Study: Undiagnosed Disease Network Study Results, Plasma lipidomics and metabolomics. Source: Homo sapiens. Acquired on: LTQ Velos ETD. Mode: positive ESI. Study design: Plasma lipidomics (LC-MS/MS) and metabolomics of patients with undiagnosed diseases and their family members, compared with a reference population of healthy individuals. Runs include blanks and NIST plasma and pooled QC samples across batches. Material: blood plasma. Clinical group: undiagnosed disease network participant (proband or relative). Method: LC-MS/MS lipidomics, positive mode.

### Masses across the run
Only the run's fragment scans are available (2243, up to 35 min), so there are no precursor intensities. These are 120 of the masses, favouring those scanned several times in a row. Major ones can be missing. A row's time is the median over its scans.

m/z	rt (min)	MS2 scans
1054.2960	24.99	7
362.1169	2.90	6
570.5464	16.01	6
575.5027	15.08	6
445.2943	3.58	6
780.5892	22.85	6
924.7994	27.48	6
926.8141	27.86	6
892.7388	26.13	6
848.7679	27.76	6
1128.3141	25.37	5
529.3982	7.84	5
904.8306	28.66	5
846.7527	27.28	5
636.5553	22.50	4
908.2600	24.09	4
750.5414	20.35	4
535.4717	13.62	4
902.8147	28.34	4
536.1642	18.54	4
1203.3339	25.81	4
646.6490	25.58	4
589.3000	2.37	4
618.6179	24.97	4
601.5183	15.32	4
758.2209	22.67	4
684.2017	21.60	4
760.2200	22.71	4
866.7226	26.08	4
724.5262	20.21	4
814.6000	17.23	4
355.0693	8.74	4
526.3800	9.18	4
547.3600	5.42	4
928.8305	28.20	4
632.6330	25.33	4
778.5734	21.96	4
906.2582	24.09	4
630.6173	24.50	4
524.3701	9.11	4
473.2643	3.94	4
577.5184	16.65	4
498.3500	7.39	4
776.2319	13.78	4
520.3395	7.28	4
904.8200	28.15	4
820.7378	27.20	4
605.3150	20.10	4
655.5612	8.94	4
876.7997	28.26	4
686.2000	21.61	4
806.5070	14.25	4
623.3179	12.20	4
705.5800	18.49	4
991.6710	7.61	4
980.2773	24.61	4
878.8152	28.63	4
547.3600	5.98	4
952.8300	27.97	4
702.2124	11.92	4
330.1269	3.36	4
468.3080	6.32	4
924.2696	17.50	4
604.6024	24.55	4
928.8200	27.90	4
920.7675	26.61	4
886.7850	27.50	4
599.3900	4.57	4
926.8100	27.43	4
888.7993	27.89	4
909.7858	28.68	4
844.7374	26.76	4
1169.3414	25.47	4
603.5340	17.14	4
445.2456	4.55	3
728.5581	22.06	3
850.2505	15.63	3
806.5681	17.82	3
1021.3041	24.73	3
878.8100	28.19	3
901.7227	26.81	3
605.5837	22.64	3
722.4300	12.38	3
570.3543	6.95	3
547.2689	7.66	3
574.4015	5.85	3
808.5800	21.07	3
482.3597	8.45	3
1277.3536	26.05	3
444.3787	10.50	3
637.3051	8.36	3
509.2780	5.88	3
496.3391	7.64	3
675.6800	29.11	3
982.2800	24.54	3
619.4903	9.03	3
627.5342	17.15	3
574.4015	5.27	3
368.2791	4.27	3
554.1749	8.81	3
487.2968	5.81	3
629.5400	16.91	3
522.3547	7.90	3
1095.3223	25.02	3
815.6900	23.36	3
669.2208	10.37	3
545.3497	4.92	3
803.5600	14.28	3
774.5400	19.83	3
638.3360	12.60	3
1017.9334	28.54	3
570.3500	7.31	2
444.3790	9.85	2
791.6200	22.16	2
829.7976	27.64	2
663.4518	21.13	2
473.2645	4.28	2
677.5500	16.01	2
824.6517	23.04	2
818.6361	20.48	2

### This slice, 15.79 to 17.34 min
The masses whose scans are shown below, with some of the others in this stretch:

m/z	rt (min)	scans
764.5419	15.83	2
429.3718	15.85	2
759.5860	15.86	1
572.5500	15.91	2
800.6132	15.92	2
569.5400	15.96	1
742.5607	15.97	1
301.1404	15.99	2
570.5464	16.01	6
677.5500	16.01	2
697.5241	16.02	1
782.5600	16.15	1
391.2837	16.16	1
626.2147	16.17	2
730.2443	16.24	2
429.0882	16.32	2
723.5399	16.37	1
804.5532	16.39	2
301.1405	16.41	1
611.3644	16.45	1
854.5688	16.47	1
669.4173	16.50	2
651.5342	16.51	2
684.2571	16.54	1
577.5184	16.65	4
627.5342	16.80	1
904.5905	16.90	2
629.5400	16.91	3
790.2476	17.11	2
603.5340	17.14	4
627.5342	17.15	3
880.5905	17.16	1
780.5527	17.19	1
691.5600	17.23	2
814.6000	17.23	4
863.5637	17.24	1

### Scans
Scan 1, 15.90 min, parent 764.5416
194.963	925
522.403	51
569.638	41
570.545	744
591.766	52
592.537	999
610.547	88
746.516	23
Ion formula probably C40H79NO10P+. A better scan would help confirm this. Estimated probability 0.73.

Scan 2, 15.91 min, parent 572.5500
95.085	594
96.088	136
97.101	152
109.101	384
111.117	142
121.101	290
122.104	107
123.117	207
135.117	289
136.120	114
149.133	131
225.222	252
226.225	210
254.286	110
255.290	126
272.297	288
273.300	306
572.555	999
Fragments with one fitting formula: 135.117 C10H15+, 123.117 C9H15+, 121.101 C9H13+, 109.101 C8H13+, 95.085 C7H11+.

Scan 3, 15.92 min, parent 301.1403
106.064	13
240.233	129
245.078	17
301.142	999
Precursor loses C4H8 to 245.078. Ion formula probably C16H22NaO4+.

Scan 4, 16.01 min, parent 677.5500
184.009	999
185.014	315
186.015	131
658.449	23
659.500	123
Ion formula probably C37H76N2O6P+. What was isolated is the M+2 isotope of that ion.

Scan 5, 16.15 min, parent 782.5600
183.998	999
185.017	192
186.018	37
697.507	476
Ion formula probably C44H79NO8P+. What was isolated is the M+2 isotope of that ion.

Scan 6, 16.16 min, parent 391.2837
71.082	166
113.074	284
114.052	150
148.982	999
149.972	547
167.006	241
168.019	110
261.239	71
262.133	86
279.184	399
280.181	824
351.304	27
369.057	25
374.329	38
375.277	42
Ion formula probably C24H39O4+. A better scan would help confirm this. Much of the strong signal is not assigned to this ion.

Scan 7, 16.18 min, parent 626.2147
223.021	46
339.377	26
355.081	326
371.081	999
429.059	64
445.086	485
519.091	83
Likely siloxane background ion. A better scan would help confirm this. Estimated probability 0.93.

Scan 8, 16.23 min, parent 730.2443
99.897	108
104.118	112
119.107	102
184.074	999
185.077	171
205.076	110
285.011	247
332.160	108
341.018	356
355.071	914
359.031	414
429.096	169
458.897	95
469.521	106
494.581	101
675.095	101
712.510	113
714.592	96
Likely siloxane background ion. A better scan would help confirm this. Estimated probability 0.93.

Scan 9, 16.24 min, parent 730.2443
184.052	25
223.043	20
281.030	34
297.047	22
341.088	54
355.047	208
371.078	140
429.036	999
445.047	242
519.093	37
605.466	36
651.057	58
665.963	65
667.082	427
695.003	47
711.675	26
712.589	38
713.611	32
Likely siloxane background ion. A better scan would help confirm this. Estimated probability 0.93.

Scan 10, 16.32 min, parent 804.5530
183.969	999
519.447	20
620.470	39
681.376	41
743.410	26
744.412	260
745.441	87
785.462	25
Ion formula probably C46H79NO8P+. A better scan would help confirm this. Much of the strong signal is not assigned to this ion.

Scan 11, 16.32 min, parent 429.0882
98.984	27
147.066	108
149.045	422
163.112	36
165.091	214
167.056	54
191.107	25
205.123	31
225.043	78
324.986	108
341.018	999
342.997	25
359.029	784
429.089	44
Likely siloxane background ion. Estimated probability 0.95.

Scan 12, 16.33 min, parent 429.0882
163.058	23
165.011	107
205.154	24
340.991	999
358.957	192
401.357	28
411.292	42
Likely siloxane background ion. A better scan would help confirm this. Estimated probability 0.93.

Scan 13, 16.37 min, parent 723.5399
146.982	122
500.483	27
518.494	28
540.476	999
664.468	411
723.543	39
Precursor loses C3H9N to 664.468. Assigned ions: 664.468 C36H68NNaO6P+, 146.982 C2H5NaO4P+. Tentatively the lipid SM 34:2;O2 (C39H77N2O6P, [M+Na]+). Estimated probability 0.55.

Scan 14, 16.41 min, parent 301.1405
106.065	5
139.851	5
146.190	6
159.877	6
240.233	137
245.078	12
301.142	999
Ion formula probably C16H22NaO4+.

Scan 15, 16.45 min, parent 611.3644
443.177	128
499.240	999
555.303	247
Precursor loses C4H8 to 555.303. Assigned ions: 555.303 C36H44O3P+, 499.240 C32H36O3P+. Ion formula probably C40H52O3P+. Estimated probability 0.66. Class: Benzene and substituted derivatives.
Candidates for C40H51O3P [M+H]+, with the chance of each: 0.10 CC(C)(C)c1ccc(OP(Oc2ccc(-c3ccccc3)cc2)Oc2ccc(C(C)(C)C)cc2C(C)(C)C)c(C(C)(C)C)c1 (in silico); 0.90 other

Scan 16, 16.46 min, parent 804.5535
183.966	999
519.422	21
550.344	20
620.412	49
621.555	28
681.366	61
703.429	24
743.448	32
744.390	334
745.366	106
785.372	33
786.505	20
Ion formula probably C46H79NO8P+. A better scan would help confirm this.

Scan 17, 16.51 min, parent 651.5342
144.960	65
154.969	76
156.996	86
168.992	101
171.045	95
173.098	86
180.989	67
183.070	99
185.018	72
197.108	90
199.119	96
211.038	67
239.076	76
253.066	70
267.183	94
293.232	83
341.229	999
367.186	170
Composition C43H71O4+; not identified further. A better scan would help confirm this.

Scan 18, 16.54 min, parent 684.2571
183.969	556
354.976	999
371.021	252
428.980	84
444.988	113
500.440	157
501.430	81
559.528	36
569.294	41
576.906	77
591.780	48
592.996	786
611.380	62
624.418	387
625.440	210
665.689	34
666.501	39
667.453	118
Likely siloxane background ion. A better scan would help confirm this. Estimated probability 0.93.

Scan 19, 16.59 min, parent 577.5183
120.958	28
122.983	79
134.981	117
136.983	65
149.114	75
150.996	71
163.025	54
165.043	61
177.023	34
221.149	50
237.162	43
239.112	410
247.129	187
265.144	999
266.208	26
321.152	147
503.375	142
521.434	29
Composition C37H69O4+; not identified further. A better scan would help confirm this.

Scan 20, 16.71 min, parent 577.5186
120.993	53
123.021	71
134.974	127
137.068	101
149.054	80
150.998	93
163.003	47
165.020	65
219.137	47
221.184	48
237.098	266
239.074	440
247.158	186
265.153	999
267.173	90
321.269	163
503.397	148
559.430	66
Composition C37H69O4+; not identified further. A better scan would help confirm this. Much of the strong signal is not assigned to this ion.

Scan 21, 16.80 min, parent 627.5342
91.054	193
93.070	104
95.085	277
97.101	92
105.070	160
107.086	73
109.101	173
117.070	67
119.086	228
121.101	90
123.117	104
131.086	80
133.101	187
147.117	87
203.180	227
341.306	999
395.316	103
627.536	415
Peaks explained: 341.306 C21H41O3+, 203.180 C15H23+, 119.086 C9H11+, 95.085 C7H11+. Ion formula probably C41H71O4+.

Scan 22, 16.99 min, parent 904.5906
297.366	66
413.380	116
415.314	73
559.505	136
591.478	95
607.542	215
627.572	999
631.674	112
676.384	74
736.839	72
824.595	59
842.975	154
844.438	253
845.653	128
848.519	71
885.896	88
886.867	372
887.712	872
Assigned product ions: 631.674 C44H87O+, 627.572 C42H75O3+, 607.542 C35H76O5P+. Tentatively the lipid PI 38:4 (C47H83O13P, [M+NH4]+). Much of the strong signal is not assigned to this ion.

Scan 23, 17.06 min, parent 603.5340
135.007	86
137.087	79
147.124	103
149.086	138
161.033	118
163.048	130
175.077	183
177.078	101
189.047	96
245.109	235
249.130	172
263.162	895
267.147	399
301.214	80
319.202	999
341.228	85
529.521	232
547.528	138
Composition C39H71O4+; not identified further. A better scan would help confirm this. Much of the strong signal is not assigned to this ion.

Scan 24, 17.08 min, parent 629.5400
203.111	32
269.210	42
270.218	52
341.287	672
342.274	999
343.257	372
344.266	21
Ion formula probably C41H71O4+. What was isolated is the M+2 isotope of that ion.

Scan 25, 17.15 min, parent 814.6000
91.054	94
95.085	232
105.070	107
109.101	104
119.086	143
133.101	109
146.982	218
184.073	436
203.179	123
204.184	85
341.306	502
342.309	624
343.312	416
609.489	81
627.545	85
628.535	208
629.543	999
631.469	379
Fragments with one fitting formula: 133.101 C10H13+, 119.086 C9H11+, 109.101 C8H13+, 105.070 C8H9+, 95.085 C7H11+.

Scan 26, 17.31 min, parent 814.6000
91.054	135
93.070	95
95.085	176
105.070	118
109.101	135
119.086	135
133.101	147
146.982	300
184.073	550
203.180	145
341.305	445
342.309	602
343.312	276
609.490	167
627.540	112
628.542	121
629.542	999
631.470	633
Fragments with one fitting formula: 133.101 C10H13+, 119.086 C9H11+, 109.101 C8H13+, 95.085 C7H11+, 91.054 C7H7+.

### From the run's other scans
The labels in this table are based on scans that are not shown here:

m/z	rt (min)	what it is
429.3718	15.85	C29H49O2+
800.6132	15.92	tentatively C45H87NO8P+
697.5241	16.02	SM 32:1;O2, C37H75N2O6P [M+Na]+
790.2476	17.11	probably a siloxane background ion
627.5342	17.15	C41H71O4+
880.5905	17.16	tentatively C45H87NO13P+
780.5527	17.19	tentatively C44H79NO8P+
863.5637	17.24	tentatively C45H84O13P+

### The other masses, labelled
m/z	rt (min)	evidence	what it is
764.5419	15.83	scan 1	tentatively C40H79NO10P+
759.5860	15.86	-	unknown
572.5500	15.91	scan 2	unknown
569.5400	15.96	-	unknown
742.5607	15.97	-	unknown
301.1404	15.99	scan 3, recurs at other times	tentatively C16H22NaO4+ (perhaps background, or a peak's tail)
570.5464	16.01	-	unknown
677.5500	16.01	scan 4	perhaps an isotope peak of C37H76N2O6P+
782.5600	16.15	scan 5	perhaps an isotope peak of C44H79NO8P+
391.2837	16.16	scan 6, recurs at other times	tentatively C24H39O4+ (the spectrum may be mixed) (perhaps background, or a peak's tail)
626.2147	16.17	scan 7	probably a siloxane background ion
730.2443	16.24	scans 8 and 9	probably a siloxane background ion
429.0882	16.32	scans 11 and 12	probably a siloxane background ion
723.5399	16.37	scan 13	tentatively SM 34:2;O2, C39H77N2O6P [M+Na]+
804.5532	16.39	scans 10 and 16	tentatively C46H79NO8P+ (the spectrum may be mixed)
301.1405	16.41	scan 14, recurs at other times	tentatively C16H22NaO4+ (perhaps background, or a peak's tail)
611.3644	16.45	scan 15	tentatively C40H52O3P+
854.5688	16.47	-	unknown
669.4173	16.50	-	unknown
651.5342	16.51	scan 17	probably C43H71O4+
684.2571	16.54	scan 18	probably a siloxane background ion
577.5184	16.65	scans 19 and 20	probably C37H69O4+
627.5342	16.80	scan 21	tentatively C41H71O4+
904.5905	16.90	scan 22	tentatively PI 38:4, C47H83O13P [M+NH4]+ (the spectrum may be mixed)
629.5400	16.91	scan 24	perhaps an isotope peak of C41H71O4+
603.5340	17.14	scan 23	probably C39H71O4+ (the spectrum may be mixed)
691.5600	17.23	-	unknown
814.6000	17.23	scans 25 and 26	unknown